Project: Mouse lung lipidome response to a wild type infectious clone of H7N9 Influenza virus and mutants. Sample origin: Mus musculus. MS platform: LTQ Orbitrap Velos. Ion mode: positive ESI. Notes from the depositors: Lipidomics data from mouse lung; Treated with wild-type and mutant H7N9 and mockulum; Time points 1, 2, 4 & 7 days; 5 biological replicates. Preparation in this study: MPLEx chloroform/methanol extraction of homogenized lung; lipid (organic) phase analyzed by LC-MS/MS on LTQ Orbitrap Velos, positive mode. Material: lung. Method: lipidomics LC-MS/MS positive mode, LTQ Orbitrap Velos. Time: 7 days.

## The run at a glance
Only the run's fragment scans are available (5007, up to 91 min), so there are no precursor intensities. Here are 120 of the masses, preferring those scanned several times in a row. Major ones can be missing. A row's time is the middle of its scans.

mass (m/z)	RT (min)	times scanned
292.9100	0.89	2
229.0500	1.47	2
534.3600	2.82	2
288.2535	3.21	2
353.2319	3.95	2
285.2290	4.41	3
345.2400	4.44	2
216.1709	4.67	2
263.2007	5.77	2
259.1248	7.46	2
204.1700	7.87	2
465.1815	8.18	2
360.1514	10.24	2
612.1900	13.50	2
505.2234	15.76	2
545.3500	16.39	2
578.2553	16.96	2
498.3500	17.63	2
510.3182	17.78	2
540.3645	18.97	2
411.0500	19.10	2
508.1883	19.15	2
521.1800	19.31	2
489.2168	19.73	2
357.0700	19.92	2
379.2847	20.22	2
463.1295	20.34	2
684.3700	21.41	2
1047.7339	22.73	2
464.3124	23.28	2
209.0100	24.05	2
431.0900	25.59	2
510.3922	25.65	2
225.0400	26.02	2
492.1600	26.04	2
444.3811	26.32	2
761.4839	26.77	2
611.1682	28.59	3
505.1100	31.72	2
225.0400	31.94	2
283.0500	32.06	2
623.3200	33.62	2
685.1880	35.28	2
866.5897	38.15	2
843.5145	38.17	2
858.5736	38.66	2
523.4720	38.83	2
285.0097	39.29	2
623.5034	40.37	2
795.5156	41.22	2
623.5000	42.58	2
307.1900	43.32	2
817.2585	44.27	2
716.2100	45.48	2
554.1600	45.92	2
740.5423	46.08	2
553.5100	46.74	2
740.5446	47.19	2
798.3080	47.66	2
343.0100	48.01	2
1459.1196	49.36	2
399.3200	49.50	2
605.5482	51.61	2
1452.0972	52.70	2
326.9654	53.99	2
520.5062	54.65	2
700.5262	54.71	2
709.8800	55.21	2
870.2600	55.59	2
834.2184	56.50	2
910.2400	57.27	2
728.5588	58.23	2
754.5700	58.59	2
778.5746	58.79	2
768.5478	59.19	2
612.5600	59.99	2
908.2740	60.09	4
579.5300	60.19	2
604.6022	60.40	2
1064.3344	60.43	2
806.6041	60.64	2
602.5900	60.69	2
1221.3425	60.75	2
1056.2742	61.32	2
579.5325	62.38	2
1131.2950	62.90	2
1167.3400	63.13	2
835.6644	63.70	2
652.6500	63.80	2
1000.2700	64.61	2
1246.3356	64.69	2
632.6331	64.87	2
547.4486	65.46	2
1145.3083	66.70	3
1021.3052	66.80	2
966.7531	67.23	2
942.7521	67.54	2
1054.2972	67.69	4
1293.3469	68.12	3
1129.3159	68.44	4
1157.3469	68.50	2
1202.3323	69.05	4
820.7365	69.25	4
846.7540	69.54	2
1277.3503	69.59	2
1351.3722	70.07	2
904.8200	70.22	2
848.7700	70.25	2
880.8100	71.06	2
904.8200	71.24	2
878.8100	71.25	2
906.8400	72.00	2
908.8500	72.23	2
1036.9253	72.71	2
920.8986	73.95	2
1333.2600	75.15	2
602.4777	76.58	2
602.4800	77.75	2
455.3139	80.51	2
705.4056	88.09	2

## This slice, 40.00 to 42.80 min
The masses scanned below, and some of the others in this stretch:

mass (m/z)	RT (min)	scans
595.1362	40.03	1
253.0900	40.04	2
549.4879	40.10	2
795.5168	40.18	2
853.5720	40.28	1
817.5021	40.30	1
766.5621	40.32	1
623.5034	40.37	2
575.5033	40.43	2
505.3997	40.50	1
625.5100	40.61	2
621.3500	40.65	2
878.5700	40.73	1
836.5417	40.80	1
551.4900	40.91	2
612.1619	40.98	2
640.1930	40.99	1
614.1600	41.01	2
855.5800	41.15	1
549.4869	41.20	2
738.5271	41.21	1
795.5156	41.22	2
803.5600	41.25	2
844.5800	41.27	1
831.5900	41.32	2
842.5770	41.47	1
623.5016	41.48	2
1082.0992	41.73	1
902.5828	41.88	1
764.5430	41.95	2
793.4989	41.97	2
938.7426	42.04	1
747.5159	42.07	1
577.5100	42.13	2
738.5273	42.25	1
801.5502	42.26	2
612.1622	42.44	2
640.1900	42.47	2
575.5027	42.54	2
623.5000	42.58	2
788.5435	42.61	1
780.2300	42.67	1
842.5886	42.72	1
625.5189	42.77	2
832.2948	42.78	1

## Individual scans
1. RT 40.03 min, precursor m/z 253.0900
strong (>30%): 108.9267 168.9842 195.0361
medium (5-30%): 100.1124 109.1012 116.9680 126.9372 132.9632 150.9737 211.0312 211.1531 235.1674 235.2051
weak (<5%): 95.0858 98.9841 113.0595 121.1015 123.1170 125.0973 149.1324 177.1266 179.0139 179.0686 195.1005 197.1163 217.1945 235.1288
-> Low-mass fragments fit 109.1012 C8H13+.

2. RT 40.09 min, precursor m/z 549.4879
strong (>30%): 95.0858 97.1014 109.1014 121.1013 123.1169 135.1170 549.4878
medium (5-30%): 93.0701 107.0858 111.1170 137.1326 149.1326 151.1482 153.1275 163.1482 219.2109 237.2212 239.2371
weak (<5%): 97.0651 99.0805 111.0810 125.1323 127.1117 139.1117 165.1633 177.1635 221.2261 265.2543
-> Ion C35H65O4+, likely [M+H-H2O]+ of C35H66O5; structure open. Confidence 0.92.
Peak assignments: 93.0701 = C7H9+; 95.0858 = C7H11+; 97.1014 = C7H13+; 107.0858 = C8H11+; 109.1014 = C8H13+; 111.1170 = C8H15+; 121.1013 = C9H13+; 123.1169 = C9H15+; 125.1323 = C9H17+; 135.1170 = C10H15+; 137.1326 = C10H17+; 149.1326 = C11H17+; 151.1482 = C11H19+; 153.1275 = C10H17O+; 163.1482 = C12H19+; 219.2109 = C16H27+; 221.2261 = C16H29+; 237.2212 = C16H29O+; 239.2371 = C16H31O+; 549.4878 = C35H65O4+ (precursor)

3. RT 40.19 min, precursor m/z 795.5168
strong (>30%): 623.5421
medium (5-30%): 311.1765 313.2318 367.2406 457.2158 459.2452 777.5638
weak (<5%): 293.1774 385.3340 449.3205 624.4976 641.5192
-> Ion C44H76O10P+, likely [M+H-H2O]+ of C44H77O11P; structure open. A better scan would help confirm this. Confidence 0.90.
Peak assignments: 311.1765 = C17H28O3P+; 623.5421 = C42H71O3+

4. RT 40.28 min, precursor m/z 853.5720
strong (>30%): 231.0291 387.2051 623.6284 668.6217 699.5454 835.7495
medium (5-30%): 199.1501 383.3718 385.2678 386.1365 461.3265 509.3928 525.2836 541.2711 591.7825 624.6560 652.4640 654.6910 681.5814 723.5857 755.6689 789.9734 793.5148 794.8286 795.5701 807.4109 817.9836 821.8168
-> Best ion formula, uncertain: C46H82N2O10P+. Another ion of the same compound would help confirm this.

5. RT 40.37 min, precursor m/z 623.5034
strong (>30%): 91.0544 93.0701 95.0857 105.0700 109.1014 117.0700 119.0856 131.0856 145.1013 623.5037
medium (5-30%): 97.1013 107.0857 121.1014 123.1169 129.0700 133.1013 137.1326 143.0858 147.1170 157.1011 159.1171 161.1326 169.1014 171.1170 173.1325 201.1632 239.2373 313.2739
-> Ion C41H67O4+, likely [M+H-H2O]+ of C41H68O5; structure open. Confidence 0.96.
Peak assignments: 91.0544 = C7H7+; 93.0701 = C7H9+; 95.0857 = C7H11+; 97.1013 = C7H13+; 105.0700 = C8H9+; 107.0857 = C8H11+; 109.1014 = C8H13+; 117.0700 = C9H9+; 119.0856 = C9H11+; 121.1014 = C9H13+; 123.1169 = C9H15+; 129.0700 = C10H9+; 131.0856 = C10H11+; 133.1013 = C10H13+; 137.1326 = C10H17+; 143.0858 = C11H11+; 145.1013 = C11H13+; 147.1170 = C11H15+; 157.1011 = C12H13+; 159.1171 = C12H15+; 161.1326 = C12H17+; 169.1014 = C13H13+; 171.1170 = C13H15+; 173.1325 = C13H17+; 201.1632 = C15H21+; 239.2373 = C16H31O+; 313.2739 = C19H37O3+; 623.5037 = C41H67O4+ (precursor)

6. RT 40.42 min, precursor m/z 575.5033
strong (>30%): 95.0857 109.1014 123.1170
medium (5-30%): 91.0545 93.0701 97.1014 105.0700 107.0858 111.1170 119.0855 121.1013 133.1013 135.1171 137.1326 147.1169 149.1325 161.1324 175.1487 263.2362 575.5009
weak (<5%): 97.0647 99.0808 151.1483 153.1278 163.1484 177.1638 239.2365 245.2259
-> Composition C37H67O4+; not identified further. Confidence 0.99.
Peak assignments: 91.0545 = C7H7+; 93.0701 = C7H9+; 95.0857 = C7H11+; 97.1014 = C7H13+; 105.0700 = C8H9+; 107.0858 = C8H11+; 109.1014 = C8H13+; 111.1170 = C8H15+; 119.0855 = C9H11+; 121.1013 = C9H13+; 123.1170 = C9H15+; 133.1013 = C10H13+; 135.1171 = C10H15+; 137.1326 = C10H17+; 147.1169 = C11H15+; 149.1325 = C11H17+; 151.1483 = C11H19+; 161.1324 = C12H17+; 163.1484 = C12H19+; 175.1487 = C13H19+; 263.2362 = C18H31O+; 575.5009 = C37H67O4+ (precursor)

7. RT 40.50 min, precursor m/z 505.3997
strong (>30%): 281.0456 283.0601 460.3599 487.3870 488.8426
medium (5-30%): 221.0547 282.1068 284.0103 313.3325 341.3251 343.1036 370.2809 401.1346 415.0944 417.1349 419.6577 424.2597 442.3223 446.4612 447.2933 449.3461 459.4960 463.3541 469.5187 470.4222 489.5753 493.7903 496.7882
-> Best ion formula, uncertain: C30H53N2O4+. A better scan would help confirm this. Some main peaks are unassigned, so the spectrum may be mixed.

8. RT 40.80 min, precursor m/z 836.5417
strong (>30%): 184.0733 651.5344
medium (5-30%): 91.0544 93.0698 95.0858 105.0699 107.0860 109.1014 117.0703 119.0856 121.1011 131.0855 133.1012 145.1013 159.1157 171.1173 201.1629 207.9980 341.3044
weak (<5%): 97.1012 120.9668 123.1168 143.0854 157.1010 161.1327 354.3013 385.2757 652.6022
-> Fragments are those of a phosphatidylserine. Mass fits PS 40:6, C46H78NO10P, as [M+H]+.
Peak assignments: 91.0544 = C7H7+; 93.0698 = C7H9+; 95.0858 = C7H11+; 97.1012 = C7H13+; 105.0699 = C8H9+; 107.0860 = C8H11+; 109.1014 = C8H13+; 117.0703 = C9H9+; 119.0856 = C9H11+; 121.1011 = C9H13+; 123.1168 = C9H15+; 131.0855 = C10H11+; 133.1012 = C10H13+; 143.0854 = C11H11+; 145.1013 = C11H13+; 157.1010 = C12H13+; 161.1327 = C12H17+; 171.1173 = C13H15+; 201.1629 = C15H21+; 341.3044 = C21H41O3+; 354.3013 = C21H40NO3+; 652.6022 = C44H78NO2+

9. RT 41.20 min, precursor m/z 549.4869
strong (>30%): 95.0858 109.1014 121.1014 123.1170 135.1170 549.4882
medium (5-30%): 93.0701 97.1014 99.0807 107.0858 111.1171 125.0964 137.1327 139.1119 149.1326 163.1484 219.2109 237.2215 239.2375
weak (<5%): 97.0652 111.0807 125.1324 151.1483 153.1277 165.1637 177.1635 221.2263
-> Composition C35H65O4+; not identified further. Confidence 0.99.
Peak assignments: 93.0701 = C7H9+; 95.0858 = C7H11+; 97.1014 = C7H13+; 99.0807 = C6H11O+; 107.0858 = C8H11+; 109.1014 = C8H13+; 111.0807 = C7H11O+; 111.1171 = C8H15+; 121.1014 = C9H13+; 123.1170 = C9H15+; 125.0964 = C8H13O+; 125.1324 = C9H17+; 135.1170 = C10H15+; 137.1327 = C10H17+; 139.1119 = C9H15O+; 149.1326 = C11H17+; 151.1483 = C11H19+; 153.1277 = C10H17O+; 163.1484 = C12H19+; 219.2109 = C16H27+; 221.2263 = C16H29+; 237.2215 = C16H29O+; 239.2375 = C16H31O+; 549.4882 = C35H65O4+ (precursor)

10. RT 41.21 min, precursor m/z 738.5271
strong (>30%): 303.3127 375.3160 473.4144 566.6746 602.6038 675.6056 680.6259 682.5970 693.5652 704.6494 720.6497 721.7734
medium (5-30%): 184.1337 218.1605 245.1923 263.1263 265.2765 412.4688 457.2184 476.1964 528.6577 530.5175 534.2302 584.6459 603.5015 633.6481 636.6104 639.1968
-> Best ion formula, uncertain: C38H77NO10P+. Some main peaks are unassigned, so the spectrum may be mixed.

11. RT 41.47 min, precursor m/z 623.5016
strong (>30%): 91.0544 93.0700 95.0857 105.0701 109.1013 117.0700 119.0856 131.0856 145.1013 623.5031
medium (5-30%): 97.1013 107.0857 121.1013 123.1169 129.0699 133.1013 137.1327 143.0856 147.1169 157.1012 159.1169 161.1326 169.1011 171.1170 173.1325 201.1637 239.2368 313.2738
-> Ion C41H67O4+, likely [M+H-H2O]+ of C41H68O5; structure open. Confidence 0.96.
Peak assignments: 91.0544 = C7H7+; 93.0700 = C7H9+; 95.0857 = C7H11+; 97.1013 = C7H13+; 105.0701 = C8H9+; 107.0857 = C8H11+; 109.1013 = C8H13+; 117.0700 = C9H9+; 119.0856 = C9H11+; 121.1013 = C9H13+; 123.1169 = C9H15+; 129.0699 = C10H9+; 131.0856 = C10H11+; 133.1013 = C10H13+; 137.1327 = C10H17+; 143.0856 = C11H11+; 145.1013 = C11H13+; 147.1169 = C11H15+; 157.1012 = C12H13+; 159.1169 = C12H15+; 161.1326 = C12H17+; 169.1011 = C13H13+; 171.1170 = C13H15+; 173.1325 = C13H17+; 201.1637 = C15H21+; 239.2368 = C16H31O+; 313.2738 = C19H37O3+; 623.5031 = C41H67O4+ (precursor)

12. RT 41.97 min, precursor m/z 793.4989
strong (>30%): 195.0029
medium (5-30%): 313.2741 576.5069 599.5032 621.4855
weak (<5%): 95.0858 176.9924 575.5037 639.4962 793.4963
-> Ion C42H75NaO10P+, likely [M+Na]+ of C42H75O10P; structure open. Confidence 0.95.
Peak assignments: 195.0029 = C3H9NaO6P+; 313.2741 = C19H37O3+; 793.4963 = C42H75NaO10P+ (precursor)

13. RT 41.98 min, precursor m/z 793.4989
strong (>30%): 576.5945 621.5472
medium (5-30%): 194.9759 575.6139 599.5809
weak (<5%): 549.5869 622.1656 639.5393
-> Ion C42H75NaO10P+, likely [M+Na]+ of C42H75O10P; structure open. A better scan would help confirm this. Confidence 0.90.

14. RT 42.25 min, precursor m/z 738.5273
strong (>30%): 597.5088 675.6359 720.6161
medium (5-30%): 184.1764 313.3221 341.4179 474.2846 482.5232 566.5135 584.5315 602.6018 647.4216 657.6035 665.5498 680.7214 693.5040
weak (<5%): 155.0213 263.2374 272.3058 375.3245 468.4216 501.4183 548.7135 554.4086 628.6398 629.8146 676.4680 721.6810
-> Best ion formula, uncertain: C38H77NO10P+. Confidence 0.78.
Peak assignments: 263.2374 = C18H31O+; 474.2846 = C20H45NO9P+; 566.5135 = C35H68NO4+; 597.5088 = C36H69O6+; 693.5040 = C37H74O9P+ (CH3NO lost)

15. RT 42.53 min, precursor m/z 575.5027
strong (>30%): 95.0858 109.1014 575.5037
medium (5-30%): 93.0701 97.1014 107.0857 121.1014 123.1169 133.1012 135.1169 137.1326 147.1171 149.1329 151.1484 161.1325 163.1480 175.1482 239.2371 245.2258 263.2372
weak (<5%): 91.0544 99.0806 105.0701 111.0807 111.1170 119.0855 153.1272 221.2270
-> Composition C37H67O4+; not identified further. Confidence 0.99. Class: Glycerolipids.
Peak assignments: 91.0544 = C7H7+; 93.0701 = C7H9+; 95.0858 = C7H11+; 97.1014 = C7H13+; 105.0701 = C8H9+; 107.0857 = C8H11+; 109.1014 = C8H13+; 111.0807 = C7H11O+; 111.1170 = C8H15+; 119.0855 = C9H11+; 121.1014 = C9H13+; 123.1169 = C9H15+; 133.1012 = C10H13+; 135.1169 = C10H15+; 137.1326 = C10H17+; 147.1171 = C11H15+; 149.1329 = C11H17+; 151.1484 = C11H19+; 161.1325 = C12H17+; 163.1480 = C12H19+; 175.1482 = C13H19+; 221.2270 = C16H29+; 239.2371 = C16H31O+; 245.2258 = C18H29+; 263.2372 = C18H31O+; 575.5037 = C37H67O4+ (precursor)

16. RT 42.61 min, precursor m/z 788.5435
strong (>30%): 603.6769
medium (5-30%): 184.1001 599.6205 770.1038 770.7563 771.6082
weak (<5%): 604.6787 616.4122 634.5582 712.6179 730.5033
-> Best ion formula, uncertain: C42H79NO10P+. Some main peaks are unassigned, so the spectrum may be mixed.

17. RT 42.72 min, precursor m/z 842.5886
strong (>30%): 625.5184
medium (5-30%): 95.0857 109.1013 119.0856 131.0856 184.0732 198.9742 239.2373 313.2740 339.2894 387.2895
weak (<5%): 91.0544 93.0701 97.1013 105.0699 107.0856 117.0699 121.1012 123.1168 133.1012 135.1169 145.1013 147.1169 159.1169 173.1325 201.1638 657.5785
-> A weak lead: PC 38:4;O2, C46H84NO10P, [M+H]+. The call may need more than this one scan. Confidence 0.55.
Peak assignments: 91.0544 = C7H7+; 95.0857 = C7H11+; 105.0699 = C8H9+; 109.1013 = C8H13+; 119.0856 = C9H11+; 131.0856 = C10H11+; 184.0732 = C5H15NO4P+; 239.2373 = C16H31O+; 313.2740 = C19H37O3+; 339.2894 = C21H39O3+; 387.2895 = C25H39O3+

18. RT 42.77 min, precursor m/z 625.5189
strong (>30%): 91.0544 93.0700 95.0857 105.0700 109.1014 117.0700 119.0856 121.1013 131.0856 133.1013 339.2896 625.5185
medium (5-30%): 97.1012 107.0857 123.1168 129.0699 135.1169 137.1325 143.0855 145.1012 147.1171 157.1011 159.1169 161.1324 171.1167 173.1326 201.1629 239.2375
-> Composition C41H69O4+; not identified further. Confidence 0.98.
Peak assignments: 91.0544 = C7H7+; 93.0700 = C7H9+; 95.0857 = C7H11+; 97.1012 = C7H13+; 105.0700 = C8H9+; 107.0857 = C8H11+; 109.1014 = C8H13+; 117.0700 = C9H9+; 119.0856 = C9H11+; 121.1013 = C9H13+; 123.1168 = C9H15+; 129.0699 = C10H9+; 131.0856 = C10H11+; 133.1013 = C10H13+; 135.1169 = C10H15+; 137.1325 = C10H17+; 143.0855 = C11H11+; 145.1012 = C11H13+; 147.1171 = C11H15+; 157.1011 = C12H13+; 159.1169 = C12H15+; 161.1324 = C12H17+; 171.1167 = C13H15+; 173.1326 = C13H17+; 201.1629 = C15H21+; 239.2375 = C16H31O+; 339.2896 = C21H39O3+; 625.5185 = C41H69O4+ (precursor)

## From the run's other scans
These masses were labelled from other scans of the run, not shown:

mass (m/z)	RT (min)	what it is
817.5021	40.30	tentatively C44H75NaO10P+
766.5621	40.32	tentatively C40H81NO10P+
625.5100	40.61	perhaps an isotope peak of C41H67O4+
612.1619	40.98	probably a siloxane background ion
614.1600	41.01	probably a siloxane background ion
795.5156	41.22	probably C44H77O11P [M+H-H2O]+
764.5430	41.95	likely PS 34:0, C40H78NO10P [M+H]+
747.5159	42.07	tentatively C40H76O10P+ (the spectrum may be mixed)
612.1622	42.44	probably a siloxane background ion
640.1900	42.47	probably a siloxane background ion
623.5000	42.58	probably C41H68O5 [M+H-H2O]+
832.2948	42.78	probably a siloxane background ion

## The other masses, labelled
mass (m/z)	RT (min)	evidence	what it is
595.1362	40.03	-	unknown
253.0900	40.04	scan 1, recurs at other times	unknown (perhaps background, or a peak's tail)
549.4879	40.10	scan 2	probably C35H66O5 [M+H-H2O]+
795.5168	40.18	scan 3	probably C44H77O11P [M+H-H2O]+
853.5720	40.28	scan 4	tentatively C46H82N2O10P+
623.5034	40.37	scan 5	probably C41H68O5 [M+H-H2O]+
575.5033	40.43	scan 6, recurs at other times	C37H67O4+ (perhaps background, or a peak's tail)
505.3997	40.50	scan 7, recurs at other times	tentatively C30H53N2O4+ (the spectrum may be mixed) (perhaps background, or a peak's tail)
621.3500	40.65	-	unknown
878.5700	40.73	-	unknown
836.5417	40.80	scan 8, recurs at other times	PS 40:6, C46H78NO10P [M+H]+ (perhaps background, or a peak's tail)
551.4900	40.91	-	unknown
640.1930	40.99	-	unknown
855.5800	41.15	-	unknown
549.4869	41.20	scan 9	C35H65O4+
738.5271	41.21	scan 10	tentatively C38H77NO10P+ (the spectrum may be mixed)
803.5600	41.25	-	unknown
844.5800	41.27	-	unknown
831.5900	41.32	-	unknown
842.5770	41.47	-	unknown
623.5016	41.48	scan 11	probably C41H68O5 [M+H-H2O]+
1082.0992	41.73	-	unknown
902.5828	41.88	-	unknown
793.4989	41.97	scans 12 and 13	probably C42H75O10P [M+Na]+
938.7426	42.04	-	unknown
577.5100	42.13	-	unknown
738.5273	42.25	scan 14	tentatively C38H77NO10P+
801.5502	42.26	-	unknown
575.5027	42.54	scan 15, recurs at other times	C37H67O4+ (perhaps background, or a peak's tail)
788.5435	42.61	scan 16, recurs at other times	tentatively C42H79NO10P+ (the spectrum may be mixed) (perhaps background, or a peak's tail)
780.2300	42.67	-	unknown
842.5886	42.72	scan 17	tentatively PC 38:4;O2, C46H84NO10P [M+H]+
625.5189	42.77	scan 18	C41H69O4+